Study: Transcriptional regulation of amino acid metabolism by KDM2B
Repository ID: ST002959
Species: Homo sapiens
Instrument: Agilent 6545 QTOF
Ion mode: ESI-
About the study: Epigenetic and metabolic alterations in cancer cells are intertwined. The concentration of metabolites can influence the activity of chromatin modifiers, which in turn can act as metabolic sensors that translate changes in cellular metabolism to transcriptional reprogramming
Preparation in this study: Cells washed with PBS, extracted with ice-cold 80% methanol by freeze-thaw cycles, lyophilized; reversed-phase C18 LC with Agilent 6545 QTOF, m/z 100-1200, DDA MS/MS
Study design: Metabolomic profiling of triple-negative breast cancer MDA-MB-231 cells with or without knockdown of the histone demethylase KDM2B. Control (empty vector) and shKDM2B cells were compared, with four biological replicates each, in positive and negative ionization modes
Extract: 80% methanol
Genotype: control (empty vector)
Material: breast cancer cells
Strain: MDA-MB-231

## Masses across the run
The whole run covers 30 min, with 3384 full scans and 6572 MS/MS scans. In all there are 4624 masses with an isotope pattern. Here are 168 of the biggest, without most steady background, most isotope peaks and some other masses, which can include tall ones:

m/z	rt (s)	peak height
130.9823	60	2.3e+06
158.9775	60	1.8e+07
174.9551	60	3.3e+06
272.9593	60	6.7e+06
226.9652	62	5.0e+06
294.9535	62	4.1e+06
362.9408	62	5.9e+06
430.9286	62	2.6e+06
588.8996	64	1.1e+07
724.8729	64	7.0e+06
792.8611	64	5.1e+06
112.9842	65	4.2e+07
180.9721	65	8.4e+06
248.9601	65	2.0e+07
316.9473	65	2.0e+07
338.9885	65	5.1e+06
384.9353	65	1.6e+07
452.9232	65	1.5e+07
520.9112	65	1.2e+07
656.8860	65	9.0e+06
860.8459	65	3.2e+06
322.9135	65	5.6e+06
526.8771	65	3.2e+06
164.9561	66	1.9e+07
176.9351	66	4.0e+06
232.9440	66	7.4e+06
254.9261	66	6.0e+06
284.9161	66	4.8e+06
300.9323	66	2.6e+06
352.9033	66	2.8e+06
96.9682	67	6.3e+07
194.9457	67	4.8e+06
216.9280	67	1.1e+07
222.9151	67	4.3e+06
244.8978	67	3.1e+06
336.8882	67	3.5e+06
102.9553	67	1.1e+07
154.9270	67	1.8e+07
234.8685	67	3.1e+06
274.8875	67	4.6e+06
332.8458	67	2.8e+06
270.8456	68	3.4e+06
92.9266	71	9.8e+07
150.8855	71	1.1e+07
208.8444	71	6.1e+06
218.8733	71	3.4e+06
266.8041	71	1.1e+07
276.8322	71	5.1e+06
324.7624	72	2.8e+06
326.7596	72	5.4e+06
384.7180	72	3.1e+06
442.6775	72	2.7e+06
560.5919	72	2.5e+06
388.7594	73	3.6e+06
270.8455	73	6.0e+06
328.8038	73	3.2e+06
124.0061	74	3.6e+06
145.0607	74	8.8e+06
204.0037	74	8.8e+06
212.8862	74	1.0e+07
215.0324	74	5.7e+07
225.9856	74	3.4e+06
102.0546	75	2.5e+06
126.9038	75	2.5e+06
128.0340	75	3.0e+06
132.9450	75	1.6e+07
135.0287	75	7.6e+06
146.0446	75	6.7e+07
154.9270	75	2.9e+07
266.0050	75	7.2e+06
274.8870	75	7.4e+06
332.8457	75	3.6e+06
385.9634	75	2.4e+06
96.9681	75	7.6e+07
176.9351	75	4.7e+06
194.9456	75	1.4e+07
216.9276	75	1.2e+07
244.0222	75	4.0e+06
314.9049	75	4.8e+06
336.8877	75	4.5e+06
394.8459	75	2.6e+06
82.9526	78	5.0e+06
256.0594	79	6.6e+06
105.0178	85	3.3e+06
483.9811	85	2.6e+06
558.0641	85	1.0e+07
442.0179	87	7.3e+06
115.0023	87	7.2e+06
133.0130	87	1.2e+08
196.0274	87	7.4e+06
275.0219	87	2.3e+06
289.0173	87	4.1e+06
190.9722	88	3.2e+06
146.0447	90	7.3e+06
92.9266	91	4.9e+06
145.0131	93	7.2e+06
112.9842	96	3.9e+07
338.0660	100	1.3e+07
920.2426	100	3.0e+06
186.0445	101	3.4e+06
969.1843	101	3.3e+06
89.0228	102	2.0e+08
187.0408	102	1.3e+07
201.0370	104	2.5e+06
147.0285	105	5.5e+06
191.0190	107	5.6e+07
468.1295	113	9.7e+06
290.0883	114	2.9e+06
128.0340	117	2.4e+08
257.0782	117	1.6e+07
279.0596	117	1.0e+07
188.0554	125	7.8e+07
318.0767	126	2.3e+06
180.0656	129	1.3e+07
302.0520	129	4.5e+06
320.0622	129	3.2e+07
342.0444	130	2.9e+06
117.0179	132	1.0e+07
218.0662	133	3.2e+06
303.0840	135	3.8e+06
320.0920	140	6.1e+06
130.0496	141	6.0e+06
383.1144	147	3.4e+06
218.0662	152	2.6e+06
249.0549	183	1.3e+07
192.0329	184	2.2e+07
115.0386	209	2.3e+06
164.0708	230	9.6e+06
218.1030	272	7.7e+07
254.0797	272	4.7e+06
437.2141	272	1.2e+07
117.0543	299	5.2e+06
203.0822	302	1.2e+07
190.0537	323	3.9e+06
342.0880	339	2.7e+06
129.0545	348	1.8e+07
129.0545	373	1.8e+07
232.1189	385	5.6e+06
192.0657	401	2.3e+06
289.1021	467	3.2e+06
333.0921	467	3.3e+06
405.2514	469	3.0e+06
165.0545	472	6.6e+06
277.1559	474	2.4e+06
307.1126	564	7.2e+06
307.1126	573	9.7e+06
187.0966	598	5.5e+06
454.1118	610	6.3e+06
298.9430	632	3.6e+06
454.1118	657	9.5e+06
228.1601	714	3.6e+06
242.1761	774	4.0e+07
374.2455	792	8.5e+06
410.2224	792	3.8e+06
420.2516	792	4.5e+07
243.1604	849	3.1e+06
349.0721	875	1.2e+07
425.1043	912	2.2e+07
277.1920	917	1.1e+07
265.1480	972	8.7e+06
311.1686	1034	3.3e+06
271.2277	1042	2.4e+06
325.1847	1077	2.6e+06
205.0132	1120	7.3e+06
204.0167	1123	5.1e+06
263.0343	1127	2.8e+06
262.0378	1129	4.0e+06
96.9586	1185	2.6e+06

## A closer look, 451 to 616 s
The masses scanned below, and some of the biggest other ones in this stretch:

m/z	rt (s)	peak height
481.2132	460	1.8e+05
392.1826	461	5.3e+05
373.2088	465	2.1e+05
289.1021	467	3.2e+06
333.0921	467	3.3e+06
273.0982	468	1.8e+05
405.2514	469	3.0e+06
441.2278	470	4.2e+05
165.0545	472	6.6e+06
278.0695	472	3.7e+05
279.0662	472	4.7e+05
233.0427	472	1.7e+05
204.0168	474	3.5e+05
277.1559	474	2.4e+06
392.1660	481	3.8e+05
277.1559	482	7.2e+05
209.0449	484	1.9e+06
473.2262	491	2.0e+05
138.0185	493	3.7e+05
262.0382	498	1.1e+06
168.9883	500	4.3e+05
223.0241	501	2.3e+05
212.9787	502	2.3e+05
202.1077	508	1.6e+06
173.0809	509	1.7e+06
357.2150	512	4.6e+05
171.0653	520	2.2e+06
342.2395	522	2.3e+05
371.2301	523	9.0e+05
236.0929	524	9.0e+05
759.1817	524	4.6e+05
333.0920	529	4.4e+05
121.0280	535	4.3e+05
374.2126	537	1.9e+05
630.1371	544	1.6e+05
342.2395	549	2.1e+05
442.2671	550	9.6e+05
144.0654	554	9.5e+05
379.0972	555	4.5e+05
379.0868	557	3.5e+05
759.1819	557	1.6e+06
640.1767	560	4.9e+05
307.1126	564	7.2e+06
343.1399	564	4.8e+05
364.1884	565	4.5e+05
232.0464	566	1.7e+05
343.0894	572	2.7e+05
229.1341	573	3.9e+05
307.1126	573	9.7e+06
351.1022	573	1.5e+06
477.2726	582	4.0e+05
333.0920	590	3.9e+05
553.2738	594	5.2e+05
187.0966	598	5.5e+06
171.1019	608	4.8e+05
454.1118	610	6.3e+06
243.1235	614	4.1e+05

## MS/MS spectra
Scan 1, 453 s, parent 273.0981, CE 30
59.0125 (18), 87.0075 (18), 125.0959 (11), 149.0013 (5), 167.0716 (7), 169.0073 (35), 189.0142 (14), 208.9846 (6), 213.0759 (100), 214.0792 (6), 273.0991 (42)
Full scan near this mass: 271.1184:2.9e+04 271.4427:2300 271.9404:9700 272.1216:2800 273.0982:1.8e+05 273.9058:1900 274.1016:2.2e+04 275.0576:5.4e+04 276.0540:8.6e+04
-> Composition C12H17O7-; not identified further.
Annotated peaks: 273.0991 = C12H17O7- (precursor); 213.0759 = C10H13O5- (loss of C2H4O2); 125.0959 = C8H13O- (loss of C4H4O6); 87.0075 = C3H3O3- (loss of C9H14O4); 59.0125 = C2H3O2-

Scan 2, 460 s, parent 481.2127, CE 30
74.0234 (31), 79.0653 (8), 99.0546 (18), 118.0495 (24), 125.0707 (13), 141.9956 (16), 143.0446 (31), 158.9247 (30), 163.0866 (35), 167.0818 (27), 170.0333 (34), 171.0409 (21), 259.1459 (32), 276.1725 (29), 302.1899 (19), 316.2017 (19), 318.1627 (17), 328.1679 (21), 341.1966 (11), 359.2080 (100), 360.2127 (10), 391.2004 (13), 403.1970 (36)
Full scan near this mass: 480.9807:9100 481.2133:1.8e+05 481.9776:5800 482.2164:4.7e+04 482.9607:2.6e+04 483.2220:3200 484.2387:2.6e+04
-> C22H33N4O6S-; most likely C22H34N4O6S as [M-H]-. No structure assigned. Class: Polypeptides.
Ranked candidates for C22H34N4O6S [M-H]-: CCC(C)C(NC(=O)C(N)Cc1ccccc1)C(=O)NC(CS)C(=O)NC(C(=O)O)C(C)O (in silico): 0.06; CC(C)CC(NC(=O)C(N)Cc1ccccc1)C(=O)NC(CS)C(=O)NC(C(=O)O)C(C)O (in silico): 0.05; none of these: 0.89
Annotated peaks: 359.2080 = C21H29NO4-•; 328.1679 = C15H26N3O3S- (loss of C7H7NO3); 318.1627 = C17H24N3OS- (loss of C5H9NO5); 276.1725 = C12H26N3O2S-; 259.1459 = C12H23N2O2S-; 167.0818 = C8H11N2O2-; 163.0866 = C9H11N2O-; 143.0446 = C5H7N2O3-; 141.9956 = C5H4NO2S-; 125.0707 = C6H9N2O-; 118.0495 = C4H8NO3-; 99.0546 = C4H7N2O-; 74.0234 = C2H4NO2-

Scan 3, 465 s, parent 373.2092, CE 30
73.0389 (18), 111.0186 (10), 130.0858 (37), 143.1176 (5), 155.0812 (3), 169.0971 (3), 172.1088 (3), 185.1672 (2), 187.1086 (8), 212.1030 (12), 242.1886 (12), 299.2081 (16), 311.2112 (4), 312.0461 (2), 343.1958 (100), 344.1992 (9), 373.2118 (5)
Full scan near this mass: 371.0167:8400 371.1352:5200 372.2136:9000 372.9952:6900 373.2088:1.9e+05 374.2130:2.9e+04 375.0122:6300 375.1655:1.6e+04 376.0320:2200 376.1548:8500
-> C16H29N4O6-; most likely C16H30N4O6 as [M-H]-. No structure assigned.
Annotated peaks: 343.1958 = C15H27N4O5- (loss of CH2O); 212.1030 = C9H14N3O3- (loss of C7H15NO3); 143.1176 = C7H15N2O-; 130.0858 = C6H12NO2-; 111.0186 = C4H3N2O2-

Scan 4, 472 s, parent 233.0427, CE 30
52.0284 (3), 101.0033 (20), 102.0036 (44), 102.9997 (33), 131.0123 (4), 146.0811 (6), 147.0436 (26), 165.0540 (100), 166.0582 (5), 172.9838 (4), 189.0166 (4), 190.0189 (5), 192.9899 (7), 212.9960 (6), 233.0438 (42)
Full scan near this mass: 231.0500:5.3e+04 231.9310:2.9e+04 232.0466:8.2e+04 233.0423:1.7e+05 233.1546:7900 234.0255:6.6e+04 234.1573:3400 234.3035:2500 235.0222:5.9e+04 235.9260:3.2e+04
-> C12H9O5-; most likely C12H10O5 as [M-H]-. No structure assigned.
Ranked candidates for C12H10O5 [M-H]-: 6-(2,4-dihydroxyphenyl)benzene-1,2,4-triol, Oc1ccc(-c2cc(O)cc(O)c2O)c(O)c1: 0.10; Phloroglucide, Oc1cc(O)cc(-c2c(O)cc(O)cc2O)c1: 0.09; none of these: 0.81
Annotated peaks: 233.0438 = C12H9O5- (precursor); 147.0436 = C9H7O2- (loss of C3H2O3)

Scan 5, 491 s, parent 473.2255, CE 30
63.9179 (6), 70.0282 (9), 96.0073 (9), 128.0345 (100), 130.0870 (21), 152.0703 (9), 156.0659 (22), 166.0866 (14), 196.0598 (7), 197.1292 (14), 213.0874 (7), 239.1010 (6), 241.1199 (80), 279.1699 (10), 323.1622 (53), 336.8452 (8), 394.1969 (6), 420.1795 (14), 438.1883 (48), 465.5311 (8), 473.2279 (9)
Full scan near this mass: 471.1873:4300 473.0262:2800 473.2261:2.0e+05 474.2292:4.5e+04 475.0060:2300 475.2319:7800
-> C20H33N4O9-; most likely C20H34N4O9 as [M-H]-. No structure assigned. Class: Polypeptides.
Annotated peaks: 323.1622 = C19H21N3O2-•; 279.1699 = C15H23N2O3- (loss of C5H10N2O6); 241.1199 = C14H15N3O-•; 239.1010 = C11H15N2O4-; 213.0874 = C9H13N2O4-; 196.0598 = C9H10NO4-; 166.0866 = C9H12NO2-; 156.0659 = C7H10NO3-; 152.0703 = C8H10NO2-; 130.0870 = C6H12NO2-; 128.0345 = C5H6NO3-

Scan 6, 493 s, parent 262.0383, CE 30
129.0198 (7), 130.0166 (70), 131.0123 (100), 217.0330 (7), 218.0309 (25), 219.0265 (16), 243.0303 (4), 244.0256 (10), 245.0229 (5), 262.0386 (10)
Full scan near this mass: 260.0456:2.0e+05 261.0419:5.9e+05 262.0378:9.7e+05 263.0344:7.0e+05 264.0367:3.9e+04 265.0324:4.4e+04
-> Likely metal adduct ion.

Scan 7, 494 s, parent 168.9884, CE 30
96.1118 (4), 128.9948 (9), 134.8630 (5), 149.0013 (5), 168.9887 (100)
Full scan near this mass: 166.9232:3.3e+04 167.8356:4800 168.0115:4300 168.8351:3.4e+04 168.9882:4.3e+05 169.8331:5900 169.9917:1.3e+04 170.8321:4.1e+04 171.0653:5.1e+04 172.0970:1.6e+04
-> Likely inorganic or metal-containing ion. This scan alone may not settle the call.

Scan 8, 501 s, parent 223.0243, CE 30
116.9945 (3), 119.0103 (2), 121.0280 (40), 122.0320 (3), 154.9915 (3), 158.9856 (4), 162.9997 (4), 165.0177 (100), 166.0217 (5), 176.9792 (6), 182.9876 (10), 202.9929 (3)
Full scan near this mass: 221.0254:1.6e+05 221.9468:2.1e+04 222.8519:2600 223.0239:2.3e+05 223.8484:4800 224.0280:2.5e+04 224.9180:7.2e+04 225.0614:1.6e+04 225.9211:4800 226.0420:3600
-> C10H7O6-; most likely C10H8O6 as [M-H]-. No structure assigned.
Ranked candidates for C10H8O6 [M-H]-: 4-(carboxymethoxycarbonyl)benzoic acid, O=C(O)COC(=O)c1ccc(C(=O)O)cc1 (in silico): 0.08; O=C1OCC(O)(O)OC(=O)c2ccc1cc2: 0.08; 3-(carboxymethoxycarbonyl)benzoic acid, O=C(O)COC(=O)c1cccc(C(=O)O)c1: 0.08; O=C1OC(O)C(O)OC(=O)c2ccc1cc2: 0.05; none of these: 0.71
Annotated peaks: 165.0177 = C8H5O4- (loss of C2H2O2); 121.0280 = C7H5O2- (loss of C3H2O4)

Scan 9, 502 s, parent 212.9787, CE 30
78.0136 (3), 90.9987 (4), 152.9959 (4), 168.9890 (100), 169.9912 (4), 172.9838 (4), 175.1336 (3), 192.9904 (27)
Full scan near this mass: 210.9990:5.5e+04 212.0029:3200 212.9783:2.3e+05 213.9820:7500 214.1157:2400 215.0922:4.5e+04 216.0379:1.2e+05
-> Likely PFBA, O=C(O)C(F)(F)C(F)(F)C(F)(F)F (C4HF7O2, [M-H]-). This scan alone may not settle the call.
Ranked candidates for C4HF7O2 [M-H]-: PFBA, O=C(O)C(F)(F)C(F)(F)C(F)(F)F: 0.89; none of these: 0.11
Annotated peaks: 168.9890 = C3F7- (loss of CO2)

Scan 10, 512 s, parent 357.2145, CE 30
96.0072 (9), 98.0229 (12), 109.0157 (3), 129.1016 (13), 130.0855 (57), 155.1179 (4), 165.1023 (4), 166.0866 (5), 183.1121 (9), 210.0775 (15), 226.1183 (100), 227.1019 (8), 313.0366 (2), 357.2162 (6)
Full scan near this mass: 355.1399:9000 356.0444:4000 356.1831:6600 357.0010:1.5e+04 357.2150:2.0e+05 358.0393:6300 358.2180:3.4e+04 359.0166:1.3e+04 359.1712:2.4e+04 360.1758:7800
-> Composition C16H29N4O5-; not identified further.
Annotated peaks: 227.1019 = C10H15N2O4- (loss of C6H14N2O); 226.1183 = C10H16N3O3- (loss of C6H13NO2); 210.0775 = C13H10N2O-•; 183.1121 = C9H15N2O2- (loss of C7H14N2O3); 166.0866 = C9H12NO2- (loss of C7H17N3O3); 130.0855 = C6H12NO2-; 129.1016 = C6H13N2O-

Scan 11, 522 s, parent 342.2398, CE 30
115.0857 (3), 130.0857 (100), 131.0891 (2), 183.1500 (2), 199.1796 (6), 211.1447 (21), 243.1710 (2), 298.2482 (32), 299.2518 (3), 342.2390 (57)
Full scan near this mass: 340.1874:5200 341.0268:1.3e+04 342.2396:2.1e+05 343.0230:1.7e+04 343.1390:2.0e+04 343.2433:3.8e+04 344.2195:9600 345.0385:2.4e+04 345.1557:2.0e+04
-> Composition C17H32N3O4-; not identified further. Class: Polypeptides.
Annotated peaks: 342.2390 = C17H32N3O4- (precursor); 298.2482 = C16H32N3O2- (loss of CO2); 199.1796 = C11H23N2O- (loss of C6H9NO3); 130.0857 = C6H12NO2-

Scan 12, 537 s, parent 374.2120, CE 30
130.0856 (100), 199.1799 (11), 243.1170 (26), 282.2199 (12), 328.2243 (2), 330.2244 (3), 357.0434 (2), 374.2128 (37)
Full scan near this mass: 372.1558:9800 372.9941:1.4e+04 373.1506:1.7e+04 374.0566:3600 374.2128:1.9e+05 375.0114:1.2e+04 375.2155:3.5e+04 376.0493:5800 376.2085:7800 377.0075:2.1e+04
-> Composition C17H32N3O4S-; not identified further. Class: Carboxylic acids and derivatives.
Annotated peaks: 374.2128 = C17H32N3O4S- (precursor); 199.1799 = C11H23N2O- (loss of C6H9NO3S); 130.0856 = C6H12NO2-

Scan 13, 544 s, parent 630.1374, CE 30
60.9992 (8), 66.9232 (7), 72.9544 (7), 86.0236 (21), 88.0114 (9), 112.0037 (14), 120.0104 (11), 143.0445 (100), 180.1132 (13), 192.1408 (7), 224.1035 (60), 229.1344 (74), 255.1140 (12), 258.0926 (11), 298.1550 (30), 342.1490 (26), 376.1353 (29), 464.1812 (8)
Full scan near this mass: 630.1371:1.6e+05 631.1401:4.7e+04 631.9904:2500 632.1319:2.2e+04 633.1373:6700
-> Unknown.

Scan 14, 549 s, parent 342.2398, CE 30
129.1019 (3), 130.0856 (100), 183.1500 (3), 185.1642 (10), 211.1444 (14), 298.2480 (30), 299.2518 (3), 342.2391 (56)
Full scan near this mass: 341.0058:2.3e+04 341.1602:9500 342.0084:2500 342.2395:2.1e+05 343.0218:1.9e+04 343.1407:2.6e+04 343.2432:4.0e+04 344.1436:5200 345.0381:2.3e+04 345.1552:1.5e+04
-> C17H32N3O4-; most likely C17H33N3O4 as [M-H]-. No structure assigned. Class: Polypeptides.
Annotated peaks: 342.2391 = C17H32N3O4- (precursor); 298.2480 = C16H32N3O2- (loss of CO2); 211.1444 = C11H19N2O2- (loss of C6H13NO2); 185.1642 = C10H21N2O- (loss of C7H11NO3); 130.0856 = C6H12NO2-

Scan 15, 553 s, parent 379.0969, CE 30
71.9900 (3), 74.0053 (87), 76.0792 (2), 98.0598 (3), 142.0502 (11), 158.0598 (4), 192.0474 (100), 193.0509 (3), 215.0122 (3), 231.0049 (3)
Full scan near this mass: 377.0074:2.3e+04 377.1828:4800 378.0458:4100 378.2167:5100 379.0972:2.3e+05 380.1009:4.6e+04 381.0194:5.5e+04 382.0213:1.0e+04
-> C17H19N2O6S-; most likely C17H20N2O6S as [M-H]-. No structure assigned.
Ranked candidates for C17H20N2O6S [M-H]-: CC1(C)SC(C(NC(=O)Cc2ccccc2)C(=O)O)N(C=O)C1C(=O)O: 0.17; CC1(C)SC2C(NC(=O)C(C(=O)O)c3ccccc3)C(O)N2C1C(=O)O: 0.12; CC1(C)SC(C(C=O)NC(=O)C(C(=O)O)c2ccccc2)NC1C(=O)O: 0.05; CC1(NC(=O)Cc2ccccc2)SC(C)(C)C(C(=O)O)(C(=O)O)N1C=O: 0.05; none of these: 0.61
Annotated peaks: 192.0474 = C10H10NOS- (loss of C7H9NO5); 158.0598 = C10H8NO-; 142.0502 = C6H8NO3-

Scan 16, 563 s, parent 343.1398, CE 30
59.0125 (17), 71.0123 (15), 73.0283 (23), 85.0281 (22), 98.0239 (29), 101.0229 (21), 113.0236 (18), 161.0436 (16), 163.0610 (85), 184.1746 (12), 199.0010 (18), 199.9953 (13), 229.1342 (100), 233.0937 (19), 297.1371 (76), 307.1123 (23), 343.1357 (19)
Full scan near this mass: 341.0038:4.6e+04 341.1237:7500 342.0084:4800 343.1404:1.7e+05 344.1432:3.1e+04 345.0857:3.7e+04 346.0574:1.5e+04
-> Ion formula probably C16H23O8-.

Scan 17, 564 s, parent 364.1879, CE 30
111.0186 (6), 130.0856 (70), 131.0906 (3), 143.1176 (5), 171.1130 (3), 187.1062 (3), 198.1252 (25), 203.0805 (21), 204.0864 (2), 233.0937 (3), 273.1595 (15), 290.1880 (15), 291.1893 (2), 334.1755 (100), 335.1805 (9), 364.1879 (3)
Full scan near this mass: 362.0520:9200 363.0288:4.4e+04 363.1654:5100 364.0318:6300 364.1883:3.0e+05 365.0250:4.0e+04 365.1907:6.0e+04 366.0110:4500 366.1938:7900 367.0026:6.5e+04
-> [M-H]- of C18H27N3O5; a weak lead is Phe-Ser-Leu, CC(C)CC(NC(=O)C(CO)NC(=O)C(N)Cc1ccccc1)C(=O)O or something close to it. Class: Polypeptides.
Ranked candidates for C18H27N3O5 [M-H]-: Phe-Ser-Leu, CC(C)CC(NC(=O)C(CO)NC(=O)C(N)Cc1ccccc1)C(=O)O: 0.13; Phe-Ser-Ile, CCC(C)C(NC(=O)C(CO)NC(=O)C(N)Cc1ccccc1)C(=O)O: 0.11; none of these: 0.76
Annotated peaks: 364.1879 = C18H26N3O5- (precursor); 334.1755 = C17H24N3O4- (loss of CH2O); 273.1595 = C16H21N2O2- (loss of C2H5NO3); 203.0805 = C11H11N2O2- (loss of C7H15NO3); 143.1176 = C7H15N2O-; 130.0856 = C6H12NO2-; 111.0186 = C4H3N2O2-

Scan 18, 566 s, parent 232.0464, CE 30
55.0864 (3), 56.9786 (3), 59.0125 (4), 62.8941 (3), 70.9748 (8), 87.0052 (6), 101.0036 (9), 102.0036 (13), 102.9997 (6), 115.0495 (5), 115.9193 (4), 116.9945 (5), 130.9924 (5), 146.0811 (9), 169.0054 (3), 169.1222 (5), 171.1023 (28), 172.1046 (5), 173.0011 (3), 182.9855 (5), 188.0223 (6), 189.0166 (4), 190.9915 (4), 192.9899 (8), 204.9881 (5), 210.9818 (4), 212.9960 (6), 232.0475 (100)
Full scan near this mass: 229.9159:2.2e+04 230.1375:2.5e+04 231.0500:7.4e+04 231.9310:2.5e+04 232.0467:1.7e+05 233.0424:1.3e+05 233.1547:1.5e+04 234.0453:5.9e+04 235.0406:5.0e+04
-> No confident match or formula.

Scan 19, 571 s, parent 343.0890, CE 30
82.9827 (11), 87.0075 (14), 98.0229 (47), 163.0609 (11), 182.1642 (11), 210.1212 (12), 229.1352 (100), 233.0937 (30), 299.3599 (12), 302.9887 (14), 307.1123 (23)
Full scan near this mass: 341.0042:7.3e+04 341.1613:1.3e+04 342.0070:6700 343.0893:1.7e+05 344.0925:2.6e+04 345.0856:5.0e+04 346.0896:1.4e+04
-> Composition C15H20ClN2O3S-; not identified further. Another ion of the same compound would help confirm this.

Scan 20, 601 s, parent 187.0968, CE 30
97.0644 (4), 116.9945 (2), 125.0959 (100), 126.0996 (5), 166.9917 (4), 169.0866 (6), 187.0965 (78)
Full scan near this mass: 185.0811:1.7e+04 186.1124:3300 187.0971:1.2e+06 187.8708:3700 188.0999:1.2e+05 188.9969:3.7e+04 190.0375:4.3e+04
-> C9H15O4-; most likely C9H16O4 as [M-H]-. No structure assigned.
Ranked candidates for C9H16O4 [M-H]-: Azelaic acid, O=C(O)CCCCCCCC(=O)O: 0.32; Aspinonene, CC(O)C=CC(O)(CO)C1OC1C: 0.03; none of these: 0.65
Annotated peaks: 187.0965 = C9H15O4- (precursor); 169.0866 = C9H13O3- (loss of H2O); 125.0959 = C8H13O- (loss of CH2O3)

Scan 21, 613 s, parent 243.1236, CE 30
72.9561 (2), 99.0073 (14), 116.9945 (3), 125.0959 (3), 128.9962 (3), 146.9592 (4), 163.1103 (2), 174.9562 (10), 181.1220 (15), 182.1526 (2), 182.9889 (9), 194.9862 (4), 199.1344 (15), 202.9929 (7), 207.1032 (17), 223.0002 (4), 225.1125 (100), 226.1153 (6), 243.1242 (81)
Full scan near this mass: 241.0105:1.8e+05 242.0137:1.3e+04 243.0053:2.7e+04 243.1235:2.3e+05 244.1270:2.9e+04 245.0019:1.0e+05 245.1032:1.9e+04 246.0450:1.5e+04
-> Neutral losses: H2O to 225.1125. Tentative formulas, best first: C12H19O5- 0.94. Top candidate: [M-H]- of C12H20O5. Under C12H19O5-: assigned ions: 225.1125 C12H17O4-, 181.1220 C11H17O2-, 99.0073 C4H3O3-. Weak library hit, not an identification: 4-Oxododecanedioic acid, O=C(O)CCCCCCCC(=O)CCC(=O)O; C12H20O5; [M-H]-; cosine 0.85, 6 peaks.

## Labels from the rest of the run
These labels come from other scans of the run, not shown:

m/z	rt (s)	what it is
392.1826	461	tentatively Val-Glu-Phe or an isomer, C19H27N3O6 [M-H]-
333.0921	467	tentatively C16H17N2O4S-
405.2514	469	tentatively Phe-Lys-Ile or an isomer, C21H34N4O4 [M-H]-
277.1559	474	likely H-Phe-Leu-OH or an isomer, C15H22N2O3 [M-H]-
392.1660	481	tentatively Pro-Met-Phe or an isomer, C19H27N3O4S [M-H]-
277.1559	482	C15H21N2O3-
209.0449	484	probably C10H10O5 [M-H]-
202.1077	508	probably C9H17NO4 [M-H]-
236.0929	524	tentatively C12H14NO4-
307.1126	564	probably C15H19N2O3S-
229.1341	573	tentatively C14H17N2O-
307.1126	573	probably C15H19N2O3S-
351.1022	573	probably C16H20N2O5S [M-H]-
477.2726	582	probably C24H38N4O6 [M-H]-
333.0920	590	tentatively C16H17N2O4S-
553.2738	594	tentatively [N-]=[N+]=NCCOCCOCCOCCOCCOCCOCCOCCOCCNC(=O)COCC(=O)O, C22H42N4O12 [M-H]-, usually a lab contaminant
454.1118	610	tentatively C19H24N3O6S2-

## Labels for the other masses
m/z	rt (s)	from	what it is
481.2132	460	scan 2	probably C22H34N4O6S [M-H]-
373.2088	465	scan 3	probably C16H30N4O6 [M-H]-
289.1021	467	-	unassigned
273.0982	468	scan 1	C12H17O7-
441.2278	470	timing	probably [M+Cl]- of the molecule that gives 405.2514 (tentatively Phe-Lys-Ile or an isomer)
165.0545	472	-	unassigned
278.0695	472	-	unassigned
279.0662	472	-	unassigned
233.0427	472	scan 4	probably C12H10O5 [M-H]-
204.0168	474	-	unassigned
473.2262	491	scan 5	probably C20H34N4O9 [M-H]-
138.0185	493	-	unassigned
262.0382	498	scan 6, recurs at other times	probably a metal adduct ion (perhaps background, or a peak's tail)
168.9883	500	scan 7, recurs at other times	probably an inorganic or metal-containing ion (perhaps background, or a peak's tail)
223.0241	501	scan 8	probably C10H8O6 [M-H]-
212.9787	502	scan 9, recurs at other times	likely PFBA, C4HF7O2 [M-H]-, usually a lab contaminant (perhaps background, or a peak's tail)
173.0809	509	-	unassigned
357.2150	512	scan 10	C16H29N4O5-
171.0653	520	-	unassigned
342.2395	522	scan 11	C17H32N3O4-
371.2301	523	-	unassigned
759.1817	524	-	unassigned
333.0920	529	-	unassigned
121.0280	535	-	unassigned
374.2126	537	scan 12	C17H32N3O4S-
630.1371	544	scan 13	unassigned
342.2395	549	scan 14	probably C17H33N3O4 [M-H]-
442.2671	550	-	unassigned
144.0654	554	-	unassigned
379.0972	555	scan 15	probably C17H20N2O6S [M-H]-
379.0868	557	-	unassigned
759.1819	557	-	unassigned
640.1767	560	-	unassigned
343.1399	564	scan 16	tentatively C16H23O8-
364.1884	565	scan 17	tentatively Phe-Ser-Leu or an isomer, C18H27N3O5 [M-H]-
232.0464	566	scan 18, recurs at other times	unassigned (perhaps background, or a peak's tail)
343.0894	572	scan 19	probably C15H20ClN2O3S-
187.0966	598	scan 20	probably C9H16O4 [M-H]-
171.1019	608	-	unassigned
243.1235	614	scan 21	unassigned

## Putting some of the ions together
- At 469 s, 2 masses probably come from one molecule, tentatively Phe-Lys-Ile or an isomer (C21H34N4O4): 405.2514 [M-H]- and 441.2278 [M+Cl]-.